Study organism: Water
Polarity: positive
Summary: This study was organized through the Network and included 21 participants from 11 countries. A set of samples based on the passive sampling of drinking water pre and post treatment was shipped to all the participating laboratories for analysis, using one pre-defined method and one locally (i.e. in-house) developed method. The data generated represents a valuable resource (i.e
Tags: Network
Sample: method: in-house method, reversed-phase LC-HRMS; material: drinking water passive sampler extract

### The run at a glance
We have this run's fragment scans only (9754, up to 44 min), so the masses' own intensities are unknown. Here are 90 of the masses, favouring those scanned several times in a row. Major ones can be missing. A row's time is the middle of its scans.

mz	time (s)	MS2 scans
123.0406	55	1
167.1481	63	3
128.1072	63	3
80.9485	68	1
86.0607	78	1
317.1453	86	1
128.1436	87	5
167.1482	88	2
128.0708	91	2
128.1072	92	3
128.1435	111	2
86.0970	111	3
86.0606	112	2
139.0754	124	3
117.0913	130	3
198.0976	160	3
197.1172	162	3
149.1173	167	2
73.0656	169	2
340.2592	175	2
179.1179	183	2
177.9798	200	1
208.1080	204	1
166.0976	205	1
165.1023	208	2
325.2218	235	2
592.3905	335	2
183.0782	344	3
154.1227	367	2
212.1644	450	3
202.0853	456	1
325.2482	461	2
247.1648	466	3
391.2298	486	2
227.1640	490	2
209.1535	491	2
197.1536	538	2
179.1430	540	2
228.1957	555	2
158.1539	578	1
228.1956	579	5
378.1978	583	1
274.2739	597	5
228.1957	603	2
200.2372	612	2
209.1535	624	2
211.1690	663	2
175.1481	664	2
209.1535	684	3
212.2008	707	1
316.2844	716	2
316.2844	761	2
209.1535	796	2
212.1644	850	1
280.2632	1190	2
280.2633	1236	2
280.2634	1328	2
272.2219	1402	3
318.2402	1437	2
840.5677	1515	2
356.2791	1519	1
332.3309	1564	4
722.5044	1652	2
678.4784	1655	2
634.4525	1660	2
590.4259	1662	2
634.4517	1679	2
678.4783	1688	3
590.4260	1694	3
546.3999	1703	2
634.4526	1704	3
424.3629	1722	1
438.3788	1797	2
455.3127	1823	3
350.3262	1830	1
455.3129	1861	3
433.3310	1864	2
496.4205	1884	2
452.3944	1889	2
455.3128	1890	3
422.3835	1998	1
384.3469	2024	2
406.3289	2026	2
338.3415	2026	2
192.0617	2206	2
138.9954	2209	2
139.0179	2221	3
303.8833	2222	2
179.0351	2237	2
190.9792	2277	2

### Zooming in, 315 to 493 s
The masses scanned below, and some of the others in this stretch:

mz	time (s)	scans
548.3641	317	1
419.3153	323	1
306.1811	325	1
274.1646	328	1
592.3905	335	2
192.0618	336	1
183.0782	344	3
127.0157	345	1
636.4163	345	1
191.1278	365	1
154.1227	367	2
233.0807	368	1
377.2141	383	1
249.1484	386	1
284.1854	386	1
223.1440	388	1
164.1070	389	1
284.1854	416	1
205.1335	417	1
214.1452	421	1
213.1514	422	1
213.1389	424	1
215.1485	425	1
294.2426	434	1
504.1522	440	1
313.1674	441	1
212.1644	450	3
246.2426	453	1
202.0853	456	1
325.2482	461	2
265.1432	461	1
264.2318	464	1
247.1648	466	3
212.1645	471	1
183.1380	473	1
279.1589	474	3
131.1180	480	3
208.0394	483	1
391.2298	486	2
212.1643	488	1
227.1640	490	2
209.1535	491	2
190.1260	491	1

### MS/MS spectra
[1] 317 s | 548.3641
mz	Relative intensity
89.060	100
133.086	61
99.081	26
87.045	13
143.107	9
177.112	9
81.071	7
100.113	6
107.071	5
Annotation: C24H54NO12+; most likely C24H50O12 as [M+NH4]+. No structure assigned. Class: Organooxygen compounds.
Ranked candidates for C24H50O12 [M+NH4]+: CCC(COCCOCCOCCO)(COCCOCCOCCO)COCCOCCOCCO (0.11); CCC(O)COCCOCCOCCOCCOCCOCCOCCOCCOCCOCCO (0.05); OCCOCCOCCOCCOCCOCCCCC(O)COCCOCCOCCOCCO (in silico) (0.04); OCCOCCOCCOCCOCCOCCCCOCCOCCOCCOCCOCCO (in silico) (0.03); none of these (0.77)
Annotated peaks: 81.071 C6H9+; 87.045 C4H7O2+; 89.060 C4H9O2+; 99.081 C6H11O+; 107.071 C4H11O3+; 133.086 C6H13O3+; 143.107 C8H15O2+; 177.112 C8H17O4+

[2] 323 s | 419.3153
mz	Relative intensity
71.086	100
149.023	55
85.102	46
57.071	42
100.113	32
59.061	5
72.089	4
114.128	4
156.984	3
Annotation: Ion formula probably C26H43O4+. The call may need more than this one scan.
Annotated peaks: 57.071 C4H9+; 71.086 C5H11+; 85.102 C6H13+; 149.023 C8H5O3+

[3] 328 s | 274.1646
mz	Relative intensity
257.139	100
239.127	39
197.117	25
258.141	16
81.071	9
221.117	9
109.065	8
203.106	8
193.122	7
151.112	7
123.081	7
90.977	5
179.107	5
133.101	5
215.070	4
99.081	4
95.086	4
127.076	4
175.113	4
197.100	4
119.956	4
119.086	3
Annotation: The ion is C13H24NO5+.
Annotated peaks: 81.071 C6H9+; 95.086 C7H11+; 99.081 C6H11O+; 109.065 C7H9O+; 123.081 C8H11O+; 127.076 C7H11O2+; 133.101 C10H13+; 151.112 C10H15O+; 179.107 C11H15O2+; 193.122 C12H17O2+; 197.117 C11H17O3+; 203.106 C13H15O2+; 221.117 C13H17O3+; 239.127 C13H19O4+; 257.139 C13H21O5+

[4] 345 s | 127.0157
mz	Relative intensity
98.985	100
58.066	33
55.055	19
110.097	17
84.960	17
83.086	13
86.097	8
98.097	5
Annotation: The ion is C2H8O4P+. Possibly formed in the source.
Annotated peaks: 98.985 H4O4P+

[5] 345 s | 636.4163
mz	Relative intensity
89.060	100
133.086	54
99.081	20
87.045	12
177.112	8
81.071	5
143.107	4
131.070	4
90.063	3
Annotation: C28H62NO14+; most likely C28H58O14 as [M+NH4]+. No structure assigned.
Annotated peaks: 81.071 C6H9+; 87.045 C4H7O2+; 89.060 C4H9O2+; 99.081 C6H11O+; 133.086 C6H13O3+; 143.107 C8H15O2+; 177.112 C8H17O4+

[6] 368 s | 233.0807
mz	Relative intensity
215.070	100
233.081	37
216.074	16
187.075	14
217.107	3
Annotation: C13H13O4+; most likely C13H12O4 as [M+H]+. No structure assigned.
Annotated peaks: 187.075 C12H11O2+; 215.070 C13H11O3+; 233.081 precursor

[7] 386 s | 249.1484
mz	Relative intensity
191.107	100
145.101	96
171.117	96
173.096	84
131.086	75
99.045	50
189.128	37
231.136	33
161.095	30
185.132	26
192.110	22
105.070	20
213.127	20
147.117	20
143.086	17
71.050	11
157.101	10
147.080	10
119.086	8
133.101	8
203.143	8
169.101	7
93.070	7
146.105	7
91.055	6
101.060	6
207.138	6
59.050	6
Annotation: The ion is C15H21O3+. This ion alone may not settle the call.
Annotated peaks: 59.050 C3H7O+; 71.050 C4H7O+; 91.055 C7H7+; 93.070 C7H9+; 99.045 C5H7O2+; 101.060 C5H9O2+; 105.070 C8H9+; 119.086 C9H11+; 131.086 C10H11+; 133.101 C10H13+; 143.086 C11H11+; 145.101 C11H13+; 147.080 C10H11O+; 147.117 C11H15+; 157.101 C12H13+; 161.095 C11H13O+; 169.101 C13H13+; 171.117 C13H15+; 173.096 C12H13O+; 185.132 C14H17+; 189.128 C13H17O+; 191.107 C12H15O2+; 203.143 C14H19O+; 207.138 C13H19O2+; 213.127 C15H17O+

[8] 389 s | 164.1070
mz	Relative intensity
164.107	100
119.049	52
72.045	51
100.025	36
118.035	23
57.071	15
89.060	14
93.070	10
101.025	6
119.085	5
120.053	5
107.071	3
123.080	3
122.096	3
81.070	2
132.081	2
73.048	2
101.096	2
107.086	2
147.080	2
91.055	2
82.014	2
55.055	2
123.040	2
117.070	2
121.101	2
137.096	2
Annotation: C10H14NO+; most likely C10H13NO as [M+H]+. No structure assigned.
Annotated peaks: 57.071 C4H9+; 72.045 C3H6NO+; 81.070 C6H9+; 93.070 C7H9+; 119.049 C8H7O+; 119.085 C9H11+; 122.096 C8H12N+; 123.080 C8H11O+; 132.081 C9H10N+; 164.107 precursor

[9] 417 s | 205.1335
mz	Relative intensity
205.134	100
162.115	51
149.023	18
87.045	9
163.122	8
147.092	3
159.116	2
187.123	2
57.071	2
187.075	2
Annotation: The ion is C12H17N2O+.
Annotated peaks: 147.092 C9H11N2+; 162.115 C10H14N2+•; 163.122 C10H15N2+; 205.134 precursor

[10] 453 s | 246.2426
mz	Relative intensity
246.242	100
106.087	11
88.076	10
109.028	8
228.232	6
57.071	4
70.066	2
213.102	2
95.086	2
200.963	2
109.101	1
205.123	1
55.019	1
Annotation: The ion is C14H32NO2+. Class: Fatty Acyls.
Annotated peaks: 55.019 C3H3O+; 57.071 C4H9+; 95.086 C7H11+; 109.101 C8H13+; 228.232 C14H30NO+; 246.242 precursor

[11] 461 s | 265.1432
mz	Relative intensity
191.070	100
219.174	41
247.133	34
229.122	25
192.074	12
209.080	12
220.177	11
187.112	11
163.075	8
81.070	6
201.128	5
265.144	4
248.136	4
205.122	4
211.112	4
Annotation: C15H21O4+; most likely C15H20O4 as [M+H]+. No structure assigned.
Annotated peaks: 81.070 C6H9+; 163.075 C10H11O2+; 187.112 C13H15O+; 191.070 C11H11O3+; 201.128 C14H17O+; 205.122 C13H17O2+; 209.080 C11H13O4+; 211.112 C15H15O+; 229.122 C15H17O2+; 247.133 C15H19O3+; 265.144 precursor

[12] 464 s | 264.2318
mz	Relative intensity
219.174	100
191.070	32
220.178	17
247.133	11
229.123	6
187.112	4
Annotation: The ion is C17H30NO+.
Annotated peaks: 219.174 C15H23O+

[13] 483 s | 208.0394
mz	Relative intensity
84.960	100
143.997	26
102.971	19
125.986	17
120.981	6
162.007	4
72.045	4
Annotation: Probably not a sample metabolite as such: calcium adduct ion, CaC7H10N3O2+.

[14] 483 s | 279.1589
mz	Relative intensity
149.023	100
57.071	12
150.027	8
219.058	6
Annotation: C16H23O4+; most likely C16H22O4 as [M+H]+. No structure assigned. Class: Benzene and substituted derivatives.
Annotated peaks: 57.071 C4H9+; 149.023 C8H5O3+

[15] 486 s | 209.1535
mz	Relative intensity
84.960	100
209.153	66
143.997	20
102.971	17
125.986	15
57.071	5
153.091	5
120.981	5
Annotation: The ion is C13H21O2+. This ion alone may not settle the call. Much of the strong signal is not assigned to this ion.

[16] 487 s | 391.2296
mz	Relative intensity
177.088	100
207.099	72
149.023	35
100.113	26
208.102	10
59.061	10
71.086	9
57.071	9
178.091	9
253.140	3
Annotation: Tentatively Hexa(methoxymethyl)melamine, COCN(COC)c1nc(N(COC)COC)nc(N(COC)COC)n1 (C15H30N6O6, [M+H]+).
Ranked candidates for C15H30N6O6 [M+H]+: Hexa(methoxymethyl)melamine, COCN(COC)c1nc(N(COC)COC)nc(N(COC)COC)n1 (0.62); none of these (0.38)
Annotated peaks: 57.071 C4H9+; 59.061 C2H7N2+; 71.086 C5H11+; 100.113 C6H14N+; 149.023 C8H5O3+; 177.088 C7H9N6+; 207.099 C8H11N6O+

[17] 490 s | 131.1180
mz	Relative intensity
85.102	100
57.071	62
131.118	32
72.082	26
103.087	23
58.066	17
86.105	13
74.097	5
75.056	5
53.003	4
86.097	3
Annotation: C6H15N2O+; most likely C6H14N2O as [M+H]+. No structure assigned.
Ranked candidates for C6H14N2O [M+H]+: N-butyl-N-ethylnitrous amide, CCCCN(CC)N=O (0.31); none of these (0.69)
Annotated peaks: 57.071 C4H9+; 58.066 C3H8N+; 72.082 C4H10N+; 74.097 C4H12N+; 75.056 C2H7N2O+; 103.087 C4H11N2O+; 131.118 precursor

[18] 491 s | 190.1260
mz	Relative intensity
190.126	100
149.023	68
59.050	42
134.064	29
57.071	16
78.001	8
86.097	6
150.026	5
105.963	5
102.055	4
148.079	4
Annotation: Ion formula probably C9H20NOS+. The call may need more than this one scan.
Annotated peaks: 57.071 C4H9+; 59.050 C3H7O+; 78.001 CH4NOS+; 86.097 C5H12N+; 134.064 C5H12NOS+; 148.079 C6H14NOS+; 190.126 precursor

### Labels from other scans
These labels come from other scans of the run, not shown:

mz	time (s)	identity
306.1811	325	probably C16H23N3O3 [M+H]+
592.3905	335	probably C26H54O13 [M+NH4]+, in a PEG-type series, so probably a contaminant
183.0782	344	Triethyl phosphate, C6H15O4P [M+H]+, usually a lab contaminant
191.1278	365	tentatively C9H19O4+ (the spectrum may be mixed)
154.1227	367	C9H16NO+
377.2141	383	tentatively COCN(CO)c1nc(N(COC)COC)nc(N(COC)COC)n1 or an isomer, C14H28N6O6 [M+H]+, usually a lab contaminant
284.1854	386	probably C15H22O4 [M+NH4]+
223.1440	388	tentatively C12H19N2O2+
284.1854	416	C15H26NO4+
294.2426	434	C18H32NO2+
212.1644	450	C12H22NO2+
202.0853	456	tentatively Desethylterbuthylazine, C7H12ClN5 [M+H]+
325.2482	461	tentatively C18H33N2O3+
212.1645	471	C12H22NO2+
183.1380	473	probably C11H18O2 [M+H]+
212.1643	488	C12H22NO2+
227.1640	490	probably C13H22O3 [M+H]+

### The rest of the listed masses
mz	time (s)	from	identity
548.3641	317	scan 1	probably C24H50O12 [M+NH4]+, in a PEG-type series, so probably a contaminant
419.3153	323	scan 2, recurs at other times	tentatively C26H43O4+ (perhaps background, or a peak's tail)
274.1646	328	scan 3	C13H24NO5+
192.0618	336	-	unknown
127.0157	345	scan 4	probably C2H8O4P+
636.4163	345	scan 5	probably C28H58O14 [M+NH4]+, in a PEG-type series, so probably a contaminant
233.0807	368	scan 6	probably C13H12O4 [M+H]+
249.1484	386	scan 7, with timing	probably [M+H-H2O]+ of the molecule that gives 284.1854 (C15H22O4)
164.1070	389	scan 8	probably C10H13NO [M+H]+
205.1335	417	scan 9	C12H17N2O+
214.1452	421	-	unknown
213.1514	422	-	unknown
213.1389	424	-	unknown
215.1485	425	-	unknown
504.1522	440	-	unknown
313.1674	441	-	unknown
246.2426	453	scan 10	C14H32NO2+
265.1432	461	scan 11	probably C15H20O4 [M+H]+
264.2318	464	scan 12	C17H30NO+
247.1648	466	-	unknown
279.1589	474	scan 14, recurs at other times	probably C16H22O4 [M+H]+ (perhaps background, or a peak's tail)
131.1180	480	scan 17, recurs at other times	probably C6H14N2O [M+H]+ (perhaps background, or a peak's tail)
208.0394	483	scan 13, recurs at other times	probably a calcium adduct ion (perhaps background, or a peak's tail)
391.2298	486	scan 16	tentatively Hexa(methoxymethyl)melamine, C15H30N6O6 [M+H]+, usually a lab contaminant
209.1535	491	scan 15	probably C13H21O2+ (the spectrum may be mixed)
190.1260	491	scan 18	tentatively C9H20NOS+

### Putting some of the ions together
- At 386 s, 2 masses probably come from one molecule, C15H22O4: 284.1854 [M+NH4]+ and 249.1484 [M+H-H2O]+.